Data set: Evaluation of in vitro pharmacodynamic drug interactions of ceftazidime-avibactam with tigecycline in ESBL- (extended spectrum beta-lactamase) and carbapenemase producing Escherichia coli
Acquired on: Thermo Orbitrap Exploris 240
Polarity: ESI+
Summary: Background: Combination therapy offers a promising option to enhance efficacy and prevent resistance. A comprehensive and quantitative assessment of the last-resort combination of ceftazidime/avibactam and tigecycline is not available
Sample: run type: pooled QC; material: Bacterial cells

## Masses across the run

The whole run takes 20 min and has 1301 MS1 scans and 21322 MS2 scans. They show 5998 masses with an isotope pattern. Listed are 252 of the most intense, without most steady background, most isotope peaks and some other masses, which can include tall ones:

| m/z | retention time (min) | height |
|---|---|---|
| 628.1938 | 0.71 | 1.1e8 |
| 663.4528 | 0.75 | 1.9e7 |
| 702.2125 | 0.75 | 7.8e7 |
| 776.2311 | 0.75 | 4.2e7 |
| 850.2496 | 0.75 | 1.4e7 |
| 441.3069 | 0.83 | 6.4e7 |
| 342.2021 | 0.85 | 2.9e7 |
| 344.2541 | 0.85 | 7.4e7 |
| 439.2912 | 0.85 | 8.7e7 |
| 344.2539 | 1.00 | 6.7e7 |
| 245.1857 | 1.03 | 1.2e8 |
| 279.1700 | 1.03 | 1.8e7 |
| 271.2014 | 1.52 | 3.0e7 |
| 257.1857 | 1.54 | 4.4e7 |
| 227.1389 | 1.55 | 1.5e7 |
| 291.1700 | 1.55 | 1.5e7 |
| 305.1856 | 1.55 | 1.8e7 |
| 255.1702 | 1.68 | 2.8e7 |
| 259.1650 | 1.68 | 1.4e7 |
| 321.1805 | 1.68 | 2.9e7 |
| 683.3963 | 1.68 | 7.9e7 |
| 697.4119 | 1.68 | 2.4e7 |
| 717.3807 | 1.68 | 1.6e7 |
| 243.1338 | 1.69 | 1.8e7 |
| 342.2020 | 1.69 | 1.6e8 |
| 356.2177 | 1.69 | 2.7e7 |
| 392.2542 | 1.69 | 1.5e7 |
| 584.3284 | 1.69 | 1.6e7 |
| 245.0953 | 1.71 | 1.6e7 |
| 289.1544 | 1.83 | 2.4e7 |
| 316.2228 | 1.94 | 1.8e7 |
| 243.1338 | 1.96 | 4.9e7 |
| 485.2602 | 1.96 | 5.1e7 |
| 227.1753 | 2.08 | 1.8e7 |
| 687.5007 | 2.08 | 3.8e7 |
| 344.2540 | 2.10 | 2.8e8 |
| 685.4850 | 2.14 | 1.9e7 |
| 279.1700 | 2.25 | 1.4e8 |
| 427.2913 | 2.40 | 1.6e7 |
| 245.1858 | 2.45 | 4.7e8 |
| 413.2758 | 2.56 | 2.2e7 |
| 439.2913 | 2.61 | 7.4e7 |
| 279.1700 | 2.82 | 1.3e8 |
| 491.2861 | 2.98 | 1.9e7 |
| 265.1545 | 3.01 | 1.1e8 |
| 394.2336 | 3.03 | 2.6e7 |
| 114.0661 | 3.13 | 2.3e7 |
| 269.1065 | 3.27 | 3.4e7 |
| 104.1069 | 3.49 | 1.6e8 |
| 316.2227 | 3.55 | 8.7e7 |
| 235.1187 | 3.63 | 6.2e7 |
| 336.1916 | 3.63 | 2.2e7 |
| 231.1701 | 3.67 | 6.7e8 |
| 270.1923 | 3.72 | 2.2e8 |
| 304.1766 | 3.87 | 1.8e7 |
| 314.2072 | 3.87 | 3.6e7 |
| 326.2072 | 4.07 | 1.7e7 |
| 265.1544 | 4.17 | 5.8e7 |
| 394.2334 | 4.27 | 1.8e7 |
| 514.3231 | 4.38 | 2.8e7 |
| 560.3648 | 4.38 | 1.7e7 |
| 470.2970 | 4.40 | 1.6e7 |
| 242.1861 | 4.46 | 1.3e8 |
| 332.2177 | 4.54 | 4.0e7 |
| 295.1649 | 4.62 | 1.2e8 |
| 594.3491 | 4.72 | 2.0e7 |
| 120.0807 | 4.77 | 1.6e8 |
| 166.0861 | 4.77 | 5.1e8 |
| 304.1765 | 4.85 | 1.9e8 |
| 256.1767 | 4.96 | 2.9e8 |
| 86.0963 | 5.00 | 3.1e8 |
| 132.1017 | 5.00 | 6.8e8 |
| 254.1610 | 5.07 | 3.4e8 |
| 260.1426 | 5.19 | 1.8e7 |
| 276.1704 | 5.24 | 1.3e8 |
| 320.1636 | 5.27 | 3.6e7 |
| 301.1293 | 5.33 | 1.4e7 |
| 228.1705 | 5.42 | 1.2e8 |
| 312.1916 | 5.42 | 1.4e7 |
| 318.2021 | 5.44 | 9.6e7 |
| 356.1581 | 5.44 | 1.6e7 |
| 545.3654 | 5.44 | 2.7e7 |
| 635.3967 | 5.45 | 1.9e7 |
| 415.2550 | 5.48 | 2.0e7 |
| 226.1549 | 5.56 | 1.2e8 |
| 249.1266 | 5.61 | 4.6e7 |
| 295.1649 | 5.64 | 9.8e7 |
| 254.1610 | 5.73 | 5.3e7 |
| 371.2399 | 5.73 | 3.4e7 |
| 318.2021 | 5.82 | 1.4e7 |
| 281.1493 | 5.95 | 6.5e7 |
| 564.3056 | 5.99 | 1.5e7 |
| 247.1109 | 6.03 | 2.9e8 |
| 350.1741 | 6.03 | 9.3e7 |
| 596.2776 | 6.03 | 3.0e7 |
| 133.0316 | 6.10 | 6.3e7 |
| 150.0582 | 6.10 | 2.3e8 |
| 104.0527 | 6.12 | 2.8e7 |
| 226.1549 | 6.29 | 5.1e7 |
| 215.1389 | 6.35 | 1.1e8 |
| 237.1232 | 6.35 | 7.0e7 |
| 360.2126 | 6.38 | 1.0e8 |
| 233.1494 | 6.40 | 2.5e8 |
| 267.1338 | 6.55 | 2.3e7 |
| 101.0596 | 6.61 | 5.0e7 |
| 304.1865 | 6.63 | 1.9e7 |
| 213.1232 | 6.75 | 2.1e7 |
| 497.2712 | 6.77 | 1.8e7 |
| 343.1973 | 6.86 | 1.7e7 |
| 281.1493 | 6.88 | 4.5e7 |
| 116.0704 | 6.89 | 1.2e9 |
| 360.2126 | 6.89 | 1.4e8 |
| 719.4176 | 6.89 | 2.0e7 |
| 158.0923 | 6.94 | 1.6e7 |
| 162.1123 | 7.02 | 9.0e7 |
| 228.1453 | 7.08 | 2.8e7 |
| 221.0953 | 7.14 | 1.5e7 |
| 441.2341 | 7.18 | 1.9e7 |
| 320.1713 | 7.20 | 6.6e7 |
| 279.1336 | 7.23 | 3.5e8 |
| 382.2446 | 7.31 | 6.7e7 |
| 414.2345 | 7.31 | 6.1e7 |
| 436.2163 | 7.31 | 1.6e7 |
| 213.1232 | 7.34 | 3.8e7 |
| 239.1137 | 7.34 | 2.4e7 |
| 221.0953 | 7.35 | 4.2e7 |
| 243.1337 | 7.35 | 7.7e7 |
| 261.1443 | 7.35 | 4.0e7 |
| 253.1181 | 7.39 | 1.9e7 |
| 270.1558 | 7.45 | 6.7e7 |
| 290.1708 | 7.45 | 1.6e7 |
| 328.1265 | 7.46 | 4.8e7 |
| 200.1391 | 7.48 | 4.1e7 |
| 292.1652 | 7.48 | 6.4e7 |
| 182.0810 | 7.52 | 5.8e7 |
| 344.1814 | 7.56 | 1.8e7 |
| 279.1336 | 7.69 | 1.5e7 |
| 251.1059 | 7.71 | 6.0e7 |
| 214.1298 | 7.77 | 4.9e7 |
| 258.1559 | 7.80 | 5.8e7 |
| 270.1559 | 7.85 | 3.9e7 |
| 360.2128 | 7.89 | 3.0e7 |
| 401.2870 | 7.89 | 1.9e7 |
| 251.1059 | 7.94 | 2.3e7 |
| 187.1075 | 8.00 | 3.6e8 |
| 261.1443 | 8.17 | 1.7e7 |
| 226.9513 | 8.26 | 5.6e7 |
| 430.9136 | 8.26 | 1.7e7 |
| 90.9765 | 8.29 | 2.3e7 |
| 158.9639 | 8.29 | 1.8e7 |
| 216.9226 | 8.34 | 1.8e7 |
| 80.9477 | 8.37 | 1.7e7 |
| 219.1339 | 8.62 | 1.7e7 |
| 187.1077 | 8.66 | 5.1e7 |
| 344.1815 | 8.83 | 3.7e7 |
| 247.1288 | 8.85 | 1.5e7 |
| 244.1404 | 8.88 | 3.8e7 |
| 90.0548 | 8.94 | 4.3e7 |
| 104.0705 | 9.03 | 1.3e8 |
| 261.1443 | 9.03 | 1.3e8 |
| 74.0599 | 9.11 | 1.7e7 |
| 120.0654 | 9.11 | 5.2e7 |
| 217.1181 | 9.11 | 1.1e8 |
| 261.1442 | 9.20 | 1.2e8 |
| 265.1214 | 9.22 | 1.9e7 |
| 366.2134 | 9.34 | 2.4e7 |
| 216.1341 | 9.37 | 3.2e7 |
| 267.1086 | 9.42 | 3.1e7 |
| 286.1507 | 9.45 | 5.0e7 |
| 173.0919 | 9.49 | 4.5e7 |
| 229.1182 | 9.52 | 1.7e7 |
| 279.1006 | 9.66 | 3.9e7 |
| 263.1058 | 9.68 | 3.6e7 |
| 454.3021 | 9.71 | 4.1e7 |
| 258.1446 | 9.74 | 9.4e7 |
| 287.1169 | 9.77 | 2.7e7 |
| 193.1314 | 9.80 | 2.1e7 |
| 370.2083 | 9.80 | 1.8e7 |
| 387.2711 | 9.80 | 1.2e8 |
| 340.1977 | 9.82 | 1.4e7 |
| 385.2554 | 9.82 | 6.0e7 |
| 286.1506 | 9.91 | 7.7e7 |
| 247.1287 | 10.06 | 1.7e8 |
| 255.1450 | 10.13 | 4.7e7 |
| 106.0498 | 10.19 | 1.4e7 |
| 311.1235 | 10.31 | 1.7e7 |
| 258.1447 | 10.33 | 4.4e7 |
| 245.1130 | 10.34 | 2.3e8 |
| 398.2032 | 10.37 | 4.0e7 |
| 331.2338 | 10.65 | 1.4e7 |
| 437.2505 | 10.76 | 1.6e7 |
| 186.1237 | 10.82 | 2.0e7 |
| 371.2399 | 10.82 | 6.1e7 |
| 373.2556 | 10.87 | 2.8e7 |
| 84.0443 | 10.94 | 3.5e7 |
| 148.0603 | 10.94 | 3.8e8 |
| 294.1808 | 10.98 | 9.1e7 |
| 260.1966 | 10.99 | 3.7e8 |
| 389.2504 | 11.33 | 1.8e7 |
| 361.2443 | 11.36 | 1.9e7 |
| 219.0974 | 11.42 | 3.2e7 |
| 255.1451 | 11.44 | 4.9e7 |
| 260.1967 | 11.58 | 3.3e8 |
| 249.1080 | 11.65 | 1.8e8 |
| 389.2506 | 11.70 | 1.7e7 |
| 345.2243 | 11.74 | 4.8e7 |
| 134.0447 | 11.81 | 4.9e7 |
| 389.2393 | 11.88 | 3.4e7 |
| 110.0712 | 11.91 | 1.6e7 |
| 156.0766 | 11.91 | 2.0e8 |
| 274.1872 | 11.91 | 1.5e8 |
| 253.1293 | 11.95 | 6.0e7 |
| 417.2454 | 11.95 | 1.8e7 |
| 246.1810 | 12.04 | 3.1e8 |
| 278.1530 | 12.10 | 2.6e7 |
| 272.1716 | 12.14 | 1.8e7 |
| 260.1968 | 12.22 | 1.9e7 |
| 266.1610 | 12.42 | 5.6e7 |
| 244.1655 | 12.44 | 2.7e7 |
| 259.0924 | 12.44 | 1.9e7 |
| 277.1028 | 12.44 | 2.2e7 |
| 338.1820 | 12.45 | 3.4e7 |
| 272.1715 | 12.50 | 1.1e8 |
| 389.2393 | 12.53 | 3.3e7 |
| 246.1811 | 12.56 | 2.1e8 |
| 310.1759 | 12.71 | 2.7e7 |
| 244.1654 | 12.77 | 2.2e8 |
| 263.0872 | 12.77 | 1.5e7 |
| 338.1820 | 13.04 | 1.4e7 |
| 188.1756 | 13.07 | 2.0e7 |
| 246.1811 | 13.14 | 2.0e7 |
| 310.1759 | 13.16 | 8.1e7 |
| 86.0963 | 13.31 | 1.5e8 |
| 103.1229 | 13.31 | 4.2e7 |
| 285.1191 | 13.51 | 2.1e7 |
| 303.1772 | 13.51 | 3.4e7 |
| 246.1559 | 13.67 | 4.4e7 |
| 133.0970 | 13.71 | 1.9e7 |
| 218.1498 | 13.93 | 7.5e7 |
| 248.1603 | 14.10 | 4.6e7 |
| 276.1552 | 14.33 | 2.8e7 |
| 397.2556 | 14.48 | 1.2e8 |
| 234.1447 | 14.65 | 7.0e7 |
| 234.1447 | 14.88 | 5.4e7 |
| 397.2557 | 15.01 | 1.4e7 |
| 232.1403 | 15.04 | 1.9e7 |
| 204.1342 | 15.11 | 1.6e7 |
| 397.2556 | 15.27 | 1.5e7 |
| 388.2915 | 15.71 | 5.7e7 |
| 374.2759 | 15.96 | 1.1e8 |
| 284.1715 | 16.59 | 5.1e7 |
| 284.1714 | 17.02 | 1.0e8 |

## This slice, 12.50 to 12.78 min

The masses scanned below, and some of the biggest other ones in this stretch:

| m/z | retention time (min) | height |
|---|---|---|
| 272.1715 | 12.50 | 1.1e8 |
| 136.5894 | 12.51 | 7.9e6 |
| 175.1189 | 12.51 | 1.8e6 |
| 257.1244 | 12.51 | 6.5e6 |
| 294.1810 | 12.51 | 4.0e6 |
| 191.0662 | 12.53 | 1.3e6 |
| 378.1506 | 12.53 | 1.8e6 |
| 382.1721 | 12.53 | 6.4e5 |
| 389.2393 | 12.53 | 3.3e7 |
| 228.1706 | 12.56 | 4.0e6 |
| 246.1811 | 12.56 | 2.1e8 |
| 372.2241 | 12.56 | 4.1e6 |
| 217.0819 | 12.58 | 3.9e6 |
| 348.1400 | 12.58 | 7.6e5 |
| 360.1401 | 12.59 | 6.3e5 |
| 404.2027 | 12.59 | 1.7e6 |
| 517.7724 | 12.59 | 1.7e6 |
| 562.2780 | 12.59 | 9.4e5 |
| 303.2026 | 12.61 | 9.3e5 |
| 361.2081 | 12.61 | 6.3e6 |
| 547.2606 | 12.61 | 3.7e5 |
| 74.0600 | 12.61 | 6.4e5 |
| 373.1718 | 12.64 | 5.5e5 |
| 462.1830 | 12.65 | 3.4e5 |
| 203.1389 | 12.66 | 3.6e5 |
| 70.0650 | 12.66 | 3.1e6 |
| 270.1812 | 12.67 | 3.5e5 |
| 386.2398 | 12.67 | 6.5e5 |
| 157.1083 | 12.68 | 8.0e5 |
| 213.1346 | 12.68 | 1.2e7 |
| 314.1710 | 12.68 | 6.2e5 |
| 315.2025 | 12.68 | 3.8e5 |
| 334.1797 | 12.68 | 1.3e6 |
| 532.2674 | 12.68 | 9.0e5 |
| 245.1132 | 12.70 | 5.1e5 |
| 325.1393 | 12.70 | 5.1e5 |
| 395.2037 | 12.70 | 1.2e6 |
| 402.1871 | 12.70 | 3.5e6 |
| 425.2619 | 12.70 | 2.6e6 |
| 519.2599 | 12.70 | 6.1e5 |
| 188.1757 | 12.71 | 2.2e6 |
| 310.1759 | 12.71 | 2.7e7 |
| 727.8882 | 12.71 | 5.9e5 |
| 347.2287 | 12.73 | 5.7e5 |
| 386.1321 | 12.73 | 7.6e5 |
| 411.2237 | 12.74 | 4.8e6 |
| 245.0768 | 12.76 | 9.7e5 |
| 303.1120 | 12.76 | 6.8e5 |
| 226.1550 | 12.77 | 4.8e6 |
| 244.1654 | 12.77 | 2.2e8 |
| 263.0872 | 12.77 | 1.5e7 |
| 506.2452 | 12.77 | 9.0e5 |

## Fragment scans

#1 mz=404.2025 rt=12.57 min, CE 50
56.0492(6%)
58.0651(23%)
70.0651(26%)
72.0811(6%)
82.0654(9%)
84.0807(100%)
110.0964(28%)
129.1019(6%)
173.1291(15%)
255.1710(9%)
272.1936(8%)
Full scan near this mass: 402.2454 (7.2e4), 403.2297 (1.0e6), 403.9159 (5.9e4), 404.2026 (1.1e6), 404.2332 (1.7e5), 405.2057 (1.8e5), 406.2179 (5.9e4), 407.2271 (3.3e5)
C17H30N3O8+ fits the precursor's mass; [M+H]+ of C17H29N3O8. Structure not assigned.
Annotated peaks: 56.0492 = C3H6N+; 58.0651 = C3H8N+; 70.0651 = C4H8N+; 72.0811 = C4H10N+; 82.0654 = C5H8N+; 84.0807 = C5H10N+; 110.0964 = C7H12N+; 129.1019 = C6H13N2O+; 173.1291 = C8H17N2O2+; 255.1710 = C13H23N2O3+ (C4H7NO5 lost)

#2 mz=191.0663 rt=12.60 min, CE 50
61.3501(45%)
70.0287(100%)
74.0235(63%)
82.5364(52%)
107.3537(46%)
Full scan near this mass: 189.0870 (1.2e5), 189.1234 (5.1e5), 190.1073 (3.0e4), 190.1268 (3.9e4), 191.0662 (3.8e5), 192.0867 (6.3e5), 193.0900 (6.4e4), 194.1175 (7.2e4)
Ion formula C6H11N2O5+; adduct and structure open. (p = 0.99).
Annotated peaks: 70.0287 = C3H4NO+ (C3H7NO4 lost); 74.0235 = C2H4NO2+ (C4H7NO3 lost)

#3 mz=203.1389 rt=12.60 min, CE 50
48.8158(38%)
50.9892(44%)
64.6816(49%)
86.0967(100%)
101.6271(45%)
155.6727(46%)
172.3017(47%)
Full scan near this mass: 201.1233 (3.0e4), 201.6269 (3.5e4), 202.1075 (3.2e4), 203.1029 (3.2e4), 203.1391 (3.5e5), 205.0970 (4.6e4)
Ion formula C9H19N2O3+; adduct and structure open. This scan alone may not settle the call. Much of the strong signal is not assigned to this ion.

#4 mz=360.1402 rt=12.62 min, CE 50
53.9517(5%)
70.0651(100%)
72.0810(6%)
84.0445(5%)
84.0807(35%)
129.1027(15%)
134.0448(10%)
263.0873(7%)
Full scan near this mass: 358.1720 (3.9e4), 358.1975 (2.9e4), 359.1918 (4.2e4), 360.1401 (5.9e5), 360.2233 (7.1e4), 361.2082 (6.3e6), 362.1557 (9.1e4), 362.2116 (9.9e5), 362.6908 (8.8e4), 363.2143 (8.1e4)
Tentatively Pro-Glu-Asp, O=C(O)CCC(NC(=O)C1CCCN1)C(=O)NC(CC(=O)O)C(=O)O or a related isomer (C14H21N3O8, [M+H]+). (p = 0.52). Likely class: Peptidomimetics.
Annotated peaks: 70.0651 = C4H8N+; 72.0810 = C4H10N+; 84.0445 = C4H6NO+; 84.0807 = C5H10N+; 129.1027 = C6H13N2O+; 134.0448 = C4H8NO4+; 263.0873 = C9H15N2O7+ (C5H7NO lost)

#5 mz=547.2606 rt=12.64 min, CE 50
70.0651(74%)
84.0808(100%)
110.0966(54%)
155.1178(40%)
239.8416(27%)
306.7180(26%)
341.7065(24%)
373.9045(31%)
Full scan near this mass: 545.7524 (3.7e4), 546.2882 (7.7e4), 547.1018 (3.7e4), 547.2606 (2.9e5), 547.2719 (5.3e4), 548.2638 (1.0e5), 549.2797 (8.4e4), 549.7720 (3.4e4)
Ranked ion formulas (unconfirmed): C23H39N4O11+, score 0.18. Low-mass fragments fit 155.1178 C8H15N2O+, 110.0966 C7H12N+, 84.0808 C5H10N+, 70.0651 C4H8N+.

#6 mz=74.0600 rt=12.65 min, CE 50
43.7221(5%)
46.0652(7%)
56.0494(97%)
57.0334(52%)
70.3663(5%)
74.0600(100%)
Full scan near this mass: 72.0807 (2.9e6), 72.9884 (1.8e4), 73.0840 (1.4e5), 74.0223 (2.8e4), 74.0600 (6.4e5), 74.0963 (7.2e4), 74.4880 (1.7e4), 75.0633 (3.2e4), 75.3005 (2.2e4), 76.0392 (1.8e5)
C3H8NO+; most likely C3H7NO as [M+H]+. No structure assigned. (p = 0.89).
Candidates for C3H7NO [M+H]+, with the chance of each: Aminoacetone, CC(=O)CN, p=0.39; Propanamide, CCC(N)=O, p=0.09; 2-aminoprop-2-en-1-ol, C=C(N)CO, p=0.03; something else, p=0.49
Annotated peaks: 46.0652 = C2H8N+ (CO lost); 56.0494 = C3H6N+ (H2O lost); 57.0334 = C3H5O+ (NH3 lost); 74.0600 = C3H8NO+ (precursor)

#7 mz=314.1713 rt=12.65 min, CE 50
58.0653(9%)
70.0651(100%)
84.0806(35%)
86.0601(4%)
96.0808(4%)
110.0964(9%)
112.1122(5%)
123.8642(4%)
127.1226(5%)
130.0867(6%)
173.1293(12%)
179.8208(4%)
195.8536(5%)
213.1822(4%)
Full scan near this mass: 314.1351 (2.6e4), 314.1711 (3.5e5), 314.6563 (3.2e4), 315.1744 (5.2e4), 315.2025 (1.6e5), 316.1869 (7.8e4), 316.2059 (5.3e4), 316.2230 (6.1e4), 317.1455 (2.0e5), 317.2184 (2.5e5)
C14H24N3O5+; most likely C14H23N3O5 as [M+H]+. No structure assigned. (p = 0.76). Likely class: Carboxylic acids and derivatives.
Annotated peaks: 58.0653 = C3H8N+; 70.0651 = C4H8N+; 84.0806 = C5H10N+; 96.0808 = C6H10N+; 110.0964 = C7H12N+; 112.1122 = C7H14N+; 127.1226 = C7H15N2+ (C7H9NO5 lost); 130.0867 = C6H12NO2+ (C8H12N2O3 lost); 173.1293 = C8H17N2O2+ (C6H7NO3 lost)

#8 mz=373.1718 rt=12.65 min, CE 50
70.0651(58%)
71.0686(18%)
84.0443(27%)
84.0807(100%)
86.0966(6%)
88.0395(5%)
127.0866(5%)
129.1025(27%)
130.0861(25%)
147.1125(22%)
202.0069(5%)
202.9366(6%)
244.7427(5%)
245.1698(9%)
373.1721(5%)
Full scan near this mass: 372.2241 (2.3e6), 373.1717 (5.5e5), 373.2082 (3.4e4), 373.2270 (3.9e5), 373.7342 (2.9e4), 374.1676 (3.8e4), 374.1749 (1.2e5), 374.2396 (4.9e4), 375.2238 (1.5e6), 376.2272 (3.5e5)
C15H25N4O7+; most likely C15H24N4O7 as [M+H]+. No structure assigned. (p = 0.87).
Candidates for C15H24N4O7 [M+H]+, with the chance of each: PyroGlu-Asp-Lys, NCCCCC(NC(=O)C(CC(=O)O)NC(=O)C1CCC(=O)N1)C(=O)O, p=0.17; something else, p=0.83
Annotated peaks: 70.0651 = C4H8N+; 84.0443 = C4H6NO+; 84.0807 = C5H10N+; 86.0966 = C5H12N+; 88.0395 = C3H6NO2+; 127.0866 = C6H11N2O+; 129.1025 = C6H13N2O+; 130.0861 = C6H12NO2+; 147.1125 = C6H15N2O2+; 373.1721 = C15H25N4O7+ (precursor)

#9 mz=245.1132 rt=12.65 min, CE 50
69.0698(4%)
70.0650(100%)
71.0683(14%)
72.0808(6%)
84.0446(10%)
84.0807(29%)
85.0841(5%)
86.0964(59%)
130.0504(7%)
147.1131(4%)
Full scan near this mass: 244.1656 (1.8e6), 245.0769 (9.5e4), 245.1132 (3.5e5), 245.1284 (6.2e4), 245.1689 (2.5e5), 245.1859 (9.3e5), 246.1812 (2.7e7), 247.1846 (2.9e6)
Tentatively Prolylglutamic acid, O=C(O)CCC(NC(=O)C1CCCN1)C(=O)O or a related isomer (C10H16N2O5, [M+H]+). (p = 0.61) Likely class: Carboxylic acids and derivatives. The spectrum may be mixed.
Annotated peaks: 70.0650 = C4H8N+ (C6H9NO5 lost); 72.0808 = C4H10N+ (C6H7NO5 lost); 84.0446 = C4H6NO+ (C6H11NO4 lost); 84.0807 = C5H10N+ (C5H7NO5 lost); 86.0964 = C5H12N+ (C5H5NO5 lost); 130.0504 = C5H8NO3+ (C5H9NO2 lost); 147.1131 = C6H15N2O2+ (C4H2O3 lost)

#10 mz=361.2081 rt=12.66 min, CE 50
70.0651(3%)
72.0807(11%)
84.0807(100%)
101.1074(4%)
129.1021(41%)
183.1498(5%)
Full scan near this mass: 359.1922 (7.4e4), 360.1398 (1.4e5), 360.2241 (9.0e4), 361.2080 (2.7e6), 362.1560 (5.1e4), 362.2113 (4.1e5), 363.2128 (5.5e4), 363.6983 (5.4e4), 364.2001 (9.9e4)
Tentatively Lys-Val-Asp, CC(C)C(NC(=O)C(N)CCCCN)C(=O)NC(CC(=O)O)C(=O)O or a related isomer (C15H28N4O6, [M+H]+). (p = 0.52).
Candidates for C15H28N4O6 [M+H]+, with the chance of each: Lys-Val-Asp, CC(C)C(NC(=O)C(N)CCCCN)C(=O)NC(CC(=O)O)C(=O)O, p=0.46; something else, p=0.54
Annotated peaks: 72.0807 = C4H10N+; 84.0807 = C5H10N+; 129.1021 = C6H13N2O+; 183.1498 = C10H19N2O+ (C5H10N2O5 lost)

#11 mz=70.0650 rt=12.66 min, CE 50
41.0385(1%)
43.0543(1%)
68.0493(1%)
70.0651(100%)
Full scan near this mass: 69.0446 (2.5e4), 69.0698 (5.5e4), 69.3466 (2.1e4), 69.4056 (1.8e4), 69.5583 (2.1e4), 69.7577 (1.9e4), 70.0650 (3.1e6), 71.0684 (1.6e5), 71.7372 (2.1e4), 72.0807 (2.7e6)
Ion formula C4H8N+; adduct and structure open. (p = 0.99).
Annotated peaks: 41.0385 = C3H5+ (CH3N lost); 43.0543 = C3H7+ (HCN lost); 70.0651 = C4H8N+ (precursor)

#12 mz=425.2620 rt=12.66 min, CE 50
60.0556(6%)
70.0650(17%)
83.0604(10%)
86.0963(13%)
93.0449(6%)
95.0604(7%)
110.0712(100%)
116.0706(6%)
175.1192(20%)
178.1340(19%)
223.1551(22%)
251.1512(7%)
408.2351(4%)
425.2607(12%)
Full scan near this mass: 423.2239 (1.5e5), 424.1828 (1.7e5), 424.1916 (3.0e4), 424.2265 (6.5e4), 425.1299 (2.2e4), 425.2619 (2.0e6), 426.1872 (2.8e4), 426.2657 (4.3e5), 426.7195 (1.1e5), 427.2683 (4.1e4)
Tentatively CC(C)CC(NC(=O)C(N)Cc1cnc[nH]1)C(=O)NC(CCCN=C(N)N)C(=O)O or a related isomer (C18H32N8O4, [M+H]+). (p = 0.53). Likely class: Polypeptides.
Candidates for C18H32N8O4 [M+H]+, with the chance of each: CC(C)CC(NC(=O)C(N)Cc1cnc[nH]1)C(=O)NC(CCCN=C(N)N)C(=O)O, p=0.17; histidylisoleucylarginine, CCC(C)C(NC(=O)C(N)Cc1cnc[nH]1)C(=O)NC(CCCN=C(N)N)C(=O)O, p=0.11; something else, p=0.72
Annotated peaks: 70.0650 = C4H8N+; 83.0604 = C4H7N2+; 86.0963 = C5H12N+; 93.0449 = C5H5N2+; 95.0604 = C5H7N2+; 110.0712 = C5H8N3+; 116.0706 = C5H10NO2+; 175.1192 = C6H15N4O2+; 178.1340 = C10H16N3+; 223.1551 = C11H19N4O+; 425.2607 = C18H33N8O4+ (precursor)

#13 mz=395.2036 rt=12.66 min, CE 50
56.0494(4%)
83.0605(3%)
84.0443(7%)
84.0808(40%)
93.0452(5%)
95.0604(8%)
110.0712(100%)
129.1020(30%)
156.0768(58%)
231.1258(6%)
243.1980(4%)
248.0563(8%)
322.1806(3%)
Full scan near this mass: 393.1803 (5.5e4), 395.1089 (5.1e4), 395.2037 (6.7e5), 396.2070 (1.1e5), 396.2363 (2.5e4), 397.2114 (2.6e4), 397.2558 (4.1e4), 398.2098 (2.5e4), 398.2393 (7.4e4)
C17H27N6O5+; most likely C17H28N6O6 as [M+H-H2O]+. No structure assigned. (p = 0.84).
Candidates for C17H26N6O5 [M+H]+, with the chance of each: NCCCCC(NC(=O)C1CCC(=O)N1)C(=O)NC(Cc1cnc[nH]1)C(=O)O (in silico), p=0.09; PyroGlu-His-Lys, NCCCCC(NC(=O)C(Cc1cnc[nH]1)NC(=O)C1CCC(=O)N1)C(=O)O, p=0.03; something else, p=0.88
Annotated peaks: 84.0443 = C4H6NO+; 84.0808 = C5H10N+; 93.0452 = C5H5N2+; 95.0604 = C5H7N2+; 110.0712 = C5H8N3+; 129.1020 = C6H13N2O+; 156.0768 = C6H10N3O2+

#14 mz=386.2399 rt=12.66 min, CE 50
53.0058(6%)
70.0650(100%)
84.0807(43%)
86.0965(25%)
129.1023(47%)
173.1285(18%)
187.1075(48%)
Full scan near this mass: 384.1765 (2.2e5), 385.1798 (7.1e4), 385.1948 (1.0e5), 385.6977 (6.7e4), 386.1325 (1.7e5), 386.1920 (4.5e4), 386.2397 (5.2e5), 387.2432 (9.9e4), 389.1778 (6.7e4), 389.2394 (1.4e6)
C17H32N5O5+; most likely C17H31N5O5 as [M+H]+. No structure assigned. (p = 0.89). Likely class: Polypeptides.
Candidates for C17H31N5O5 [M+H]+, with the chance of each: CC(N)C(=O)NC(CCCCN)C(=O)N1CCCC1C(=O)NC(C)C(=O)O (in silico), p=0.07; CC(NC(=O)C1CCCN1C(=O)C(C)NC(=O)C(N)CCCCN)C(=O)O (in silico), p=0.03; something else, p=0.90
Annotated peaks: 70.0650 = C4H8N+; 84.0807 = C5H10N+; 86.0965 = C5H12N+; 129.1023 = C6H13N2O+; 173.1285 = C8H17N2O2+; 187.1075 = C8H15N2O3+ (C9H17N3O2 lost)

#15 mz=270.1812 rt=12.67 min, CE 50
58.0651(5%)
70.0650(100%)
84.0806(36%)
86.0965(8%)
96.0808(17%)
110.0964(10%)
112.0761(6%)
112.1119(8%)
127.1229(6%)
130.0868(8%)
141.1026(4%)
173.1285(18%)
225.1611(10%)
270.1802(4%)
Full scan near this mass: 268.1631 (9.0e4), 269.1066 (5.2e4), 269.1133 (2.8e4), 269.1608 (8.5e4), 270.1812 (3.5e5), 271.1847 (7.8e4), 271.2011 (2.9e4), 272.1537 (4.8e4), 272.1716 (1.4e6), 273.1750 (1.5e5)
Best ion formula, uncertain: C13H24N3O3+. (p = 0.70).
Annotated peaks: 58.0651 = C3H8N+; 70.0650 = C4H8N+; 84.0806 = C5H10N+ (C8H14N2O3 lost); 86.0965 = C5H12N+ (C8H12N2O3 lost); 96.0808 = C6H10N+ (C7H14N2O3 lost); 110.0964 = C7H12N+ (C6H12N2O3 lost); 112.0761 = C6H10NO+ (C7H14N2O2 lost); 112.1119 = C7H14N+ (C6H10N2O3 lost); 127.1229 = C7H15N2+ (C6H9NO3 lost); 130.0868 = C6H12NO2+ (C7H12N2O lost); 141.1026 = C7H13N2O+ (C6H11NO2 lost); 173.1285 = C8H17N2O2+ (C5H7NO lost); 270.1802 = C13H24N3O3+ (precursor)

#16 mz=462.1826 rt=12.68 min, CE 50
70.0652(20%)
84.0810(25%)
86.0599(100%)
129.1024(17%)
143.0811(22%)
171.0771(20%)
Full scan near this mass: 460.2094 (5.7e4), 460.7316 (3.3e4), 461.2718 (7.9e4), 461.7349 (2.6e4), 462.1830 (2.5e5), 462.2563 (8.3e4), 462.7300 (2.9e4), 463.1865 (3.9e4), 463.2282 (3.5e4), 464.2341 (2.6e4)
Best ion formula, uncertain: C17H28N5O10+. (p = 0.51).
Annotated peaks: 70.0652 = C4H8N+; 84.0810 = C5H10N+; 86.0599 = C4H8NO+; 129.1024 = C6H13N2O+; 143.0811 = C6H11N2O2+; 171.0771 = C7H11N2O3+

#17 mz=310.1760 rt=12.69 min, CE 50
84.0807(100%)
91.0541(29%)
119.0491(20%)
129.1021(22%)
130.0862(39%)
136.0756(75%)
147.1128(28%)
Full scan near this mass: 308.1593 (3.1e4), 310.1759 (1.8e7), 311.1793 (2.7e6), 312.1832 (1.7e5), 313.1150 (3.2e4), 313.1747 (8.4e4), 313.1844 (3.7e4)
Likely tyrosyllysine, NCCCCC(NC(=O)C(N)Cc1ccc(O)cc1)C(=O)O or a close isomer (C15H23N3O4, [M+H]+). (p = 0.73). Likely class: Carboxylic acids and derivatives.
Annotated peaks: 84.0807 = C5H10N+; 91.0541 = C7H7+; 119.0491 = C8H7O+ (C7H17N3O3 lost); 129.1021 = C6H13N2O+ (C9H11NO3 lost); 130.0862 = C6H12NO2+ (C9H12N2O2 lost); 136.0756 = C8H10NO+ (C7H14N2O3 lost); 147.1128 = C6H15N2O2+ (C9H9NO2 lost)

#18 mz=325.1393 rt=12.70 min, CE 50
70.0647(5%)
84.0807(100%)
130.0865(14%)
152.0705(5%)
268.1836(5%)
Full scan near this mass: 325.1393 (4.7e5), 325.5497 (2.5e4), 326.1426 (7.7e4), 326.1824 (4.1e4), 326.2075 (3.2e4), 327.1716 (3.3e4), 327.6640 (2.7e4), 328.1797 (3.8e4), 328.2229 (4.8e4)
Best ion formula, uncertain: C15H21N2O6+. (p = 0.68).
Annotated peaks: 70.0647 = C4H8N+; 84.0807 = C5H10N+; 130.0865 = C6H12NO2+ (C9H9NO4 lost); 152.0705 = C8H10NO2+ (C7H11NO4 lost)

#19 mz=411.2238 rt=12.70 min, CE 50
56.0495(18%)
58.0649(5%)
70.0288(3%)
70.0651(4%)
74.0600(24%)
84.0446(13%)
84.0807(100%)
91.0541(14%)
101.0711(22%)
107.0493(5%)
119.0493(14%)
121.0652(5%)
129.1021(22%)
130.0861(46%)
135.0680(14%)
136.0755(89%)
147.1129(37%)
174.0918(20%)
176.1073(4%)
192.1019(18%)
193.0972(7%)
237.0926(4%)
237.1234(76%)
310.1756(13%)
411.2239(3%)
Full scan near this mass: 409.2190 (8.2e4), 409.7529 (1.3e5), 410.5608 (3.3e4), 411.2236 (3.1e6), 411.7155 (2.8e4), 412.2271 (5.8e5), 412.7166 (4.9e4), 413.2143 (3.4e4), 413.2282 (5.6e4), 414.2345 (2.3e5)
Likely Thr-Tyr-Lys, CC(O)C(N)C(=O)NC(Cc1ccc(O)cc1)C(=O)NC(CCCCN)C(=O)O or a close isomer (C19H30N4O6, [M+H]+). (p = 0.74). Likely class: Polypeptides.
Annotated peaks: 56.0495 = C3H6N+; 58.0649 = C3H8N+; 70.0651 = C4H8N+; 74.0600 = C3H8NO+; 84.0446 = C4H6NO+; 84.0807 = C5H10N+; 91.0541 = C7H7+; 101.0711 = C4H9N2O+; 107.0493 = C7H7O+; 119.0493 = C8H7O+; 121.0652 = C8H9O+; 129.1021 = C6H13N2O+; 130.0861 = C6H12NO2+; 135.0680 = C8H9NO+•; 136.0755 = C8H10NO+; 147.1129 = C6H15N2O2+; 174.0918 = C11H12NO+; 192.1019 = C11H14NO2+; 193.0972 = C10H13N2O2+; 237.1234 = C12H17N2O3+ (C7H14N2O3 lost); 310.1756 = C15H24N3O4+ (C4H7NO2 lost); 411.2239 = C19H31N4O6+ (precursor)

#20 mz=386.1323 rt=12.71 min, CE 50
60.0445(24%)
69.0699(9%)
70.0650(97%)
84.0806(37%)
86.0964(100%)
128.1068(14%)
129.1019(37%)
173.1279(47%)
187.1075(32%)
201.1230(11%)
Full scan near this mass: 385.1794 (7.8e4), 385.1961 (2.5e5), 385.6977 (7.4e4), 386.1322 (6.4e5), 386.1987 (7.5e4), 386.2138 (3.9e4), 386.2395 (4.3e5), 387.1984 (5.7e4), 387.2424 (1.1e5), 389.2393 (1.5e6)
C12H25N3O9P+; most likely C12H24N3O9P as [M+H]+. No structure assigned. (p = 0.76) The spectrum may be mixed.
Candidates for C12H24N3O9P [M+H]+, with the chance of each: CC(C)CC(NC(=O)C(N)CO)C(=O)NC(COP(=O)(O)O)C(=O)O (in silico), p=0.07; CCC(C)C(NC(=O)C(N)CO)C(=O)NC(COP(=O)(O)O)C(=O)O (in silico), p=0.04; something else, p=0.89
Annotated peaks: 60.0445 = C2H6NO+; 69.0699 = C5H9+; 70.0650 = C4H8N+; 84.0806 = C5H10N+; 86.0964 = C5H12N+; 128.1068 = C7H14NO+; 129.1019 = C6H13N2O+; 173.1279 = C8H17N2O2+; 187.1075 = C8H15N2O3+ (C4H10NO6P lost); 201.1230 = C9H17N2O3+ (C3H8NO6P lost)

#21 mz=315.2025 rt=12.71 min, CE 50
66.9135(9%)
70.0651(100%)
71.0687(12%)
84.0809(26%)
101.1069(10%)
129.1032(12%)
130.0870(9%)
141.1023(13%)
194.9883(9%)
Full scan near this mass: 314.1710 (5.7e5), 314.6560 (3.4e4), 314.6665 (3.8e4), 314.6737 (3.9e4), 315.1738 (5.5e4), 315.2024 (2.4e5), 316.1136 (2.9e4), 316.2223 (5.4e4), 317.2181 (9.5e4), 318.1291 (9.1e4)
Tentative: alanylprolyllysine (C14H26N4O4, [M+H]+), CC(N)C(=O)N1CCCC1C(=O)NC(CCCCN)C(=O)O, or a close isomer. (Organic Polymers > Polypeptides).
Annotated peaks: 70.0651 = C4H8N+; 84.0809 = C5H10N+; 101.1069 = C5H13N2+; 130.0870 = C6H12NO2+ (C8H15N3O2 lost); 141.1023 = C7H13N2O+ (C7H14N2O3 lost)

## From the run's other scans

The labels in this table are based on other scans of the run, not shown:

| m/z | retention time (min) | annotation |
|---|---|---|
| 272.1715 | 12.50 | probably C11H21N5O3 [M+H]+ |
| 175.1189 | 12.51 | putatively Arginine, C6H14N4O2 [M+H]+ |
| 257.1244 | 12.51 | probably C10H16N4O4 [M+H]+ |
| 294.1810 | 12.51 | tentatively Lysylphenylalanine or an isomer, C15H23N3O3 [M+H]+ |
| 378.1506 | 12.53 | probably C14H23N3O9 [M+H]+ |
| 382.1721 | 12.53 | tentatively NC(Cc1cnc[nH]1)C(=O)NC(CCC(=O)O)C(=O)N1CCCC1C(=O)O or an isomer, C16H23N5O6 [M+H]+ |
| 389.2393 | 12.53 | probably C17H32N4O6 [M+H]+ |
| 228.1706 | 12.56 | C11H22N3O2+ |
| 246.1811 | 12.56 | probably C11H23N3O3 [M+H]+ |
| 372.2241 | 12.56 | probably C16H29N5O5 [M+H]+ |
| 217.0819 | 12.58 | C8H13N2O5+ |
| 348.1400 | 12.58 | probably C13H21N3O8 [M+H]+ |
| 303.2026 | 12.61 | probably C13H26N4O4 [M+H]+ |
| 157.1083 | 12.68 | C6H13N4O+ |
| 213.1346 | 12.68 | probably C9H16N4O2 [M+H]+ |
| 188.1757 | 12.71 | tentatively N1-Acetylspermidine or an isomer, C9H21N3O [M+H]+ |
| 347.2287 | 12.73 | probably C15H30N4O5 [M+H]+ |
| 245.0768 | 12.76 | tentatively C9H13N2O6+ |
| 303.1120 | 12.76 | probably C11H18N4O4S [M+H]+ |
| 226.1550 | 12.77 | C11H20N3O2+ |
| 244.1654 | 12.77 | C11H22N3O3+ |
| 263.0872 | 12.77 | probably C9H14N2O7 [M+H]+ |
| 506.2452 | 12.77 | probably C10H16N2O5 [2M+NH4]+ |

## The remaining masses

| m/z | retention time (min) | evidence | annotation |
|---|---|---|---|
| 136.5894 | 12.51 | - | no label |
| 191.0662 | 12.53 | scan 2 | C6H11N2O5+ |
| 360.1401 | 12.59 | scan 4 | tentatively Pro-Glu-Asp or an isomer, C14H21N3O8 [M+H]+ |
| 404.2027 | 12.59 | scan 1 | probably C17H29N3O8 [M+H]+ |
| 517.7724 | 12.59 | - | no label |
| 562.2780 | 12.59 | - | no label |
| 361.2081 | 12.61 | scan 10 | tentatively Lys-Val-Asp or an isomer, C15H28N4O6 [M+H]+ |
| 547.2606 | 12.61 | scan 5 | no label |
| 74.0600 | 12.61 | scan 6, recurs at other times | probably C3H7NO [M+H]+ (perhaps background, or a peak's tail) |
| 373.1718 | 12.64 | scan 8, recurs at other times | probably C15H24N4O7 [M+H]+ (perhaps background, or a peak's tail) |
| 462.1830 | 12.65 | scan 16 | tentatively C17H28N5O10+ |
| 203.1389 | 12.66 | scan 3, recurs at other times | probably C9H19N2O3+ (the spectrum may be mixed) (perhaps background, or a peak's tail) |
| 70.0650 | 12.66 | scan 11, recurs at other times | C4H8N+ (perhaps background, or a peak's tail) |
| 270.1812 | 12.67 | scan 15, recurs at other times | tentatively C13H24N3O3+ (perhaps background, or a peak's tail) |
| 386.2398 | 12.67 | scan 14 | probably C17H31N5O5 [M+H]+ |
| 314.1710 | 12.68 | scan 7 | probably C14H23N3O5 [M+H]+ |
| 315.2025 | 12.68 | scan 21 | tentatively alanylprolyllysine or an isomer, C14H26N4O4 [M+H]+ |
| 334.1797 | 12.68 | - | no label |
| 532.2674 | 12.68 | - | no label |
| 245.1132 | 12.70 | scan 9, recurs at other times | tentatively Prolylglutamic acid or an isomer, C10H16N2O5 [M+H]+ (the spectrum may be mixed) (perhaps background, or a peak's tail) |
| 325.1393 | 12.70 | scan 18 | tentatively C15H21N2O6+ |
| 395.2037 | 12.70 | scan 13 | probably C17H28N6O6 [M+H-H2O]+ |
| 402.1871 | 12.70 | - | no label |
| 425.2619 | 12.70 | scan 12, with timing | tentatively CC(C)CC(NC(=O)C(N)Cc1cnc[nH]1)C(=O)NC(CCCN=C(N)N)C(=O)O or an isomer, C18H32N8O4 [M+H]+, though it may just be [2M+H]+ of the molecule that gives 213.1346 (C9H16N4O2) |
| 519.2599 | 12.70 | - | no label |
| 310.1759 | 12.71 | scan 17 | likely tyrosyllysine or an isomer, C15H23N3O4 [M+H]+ |
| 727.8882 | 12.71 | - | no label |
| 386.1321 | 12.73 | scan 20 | probably C12H24N3O9P [M+H]+ (the spectrum may be mixed) |
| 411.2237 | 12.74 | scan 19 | likely Thr-Tyr-Lys or an isomer, C19H30N4O6 [M+H]+ |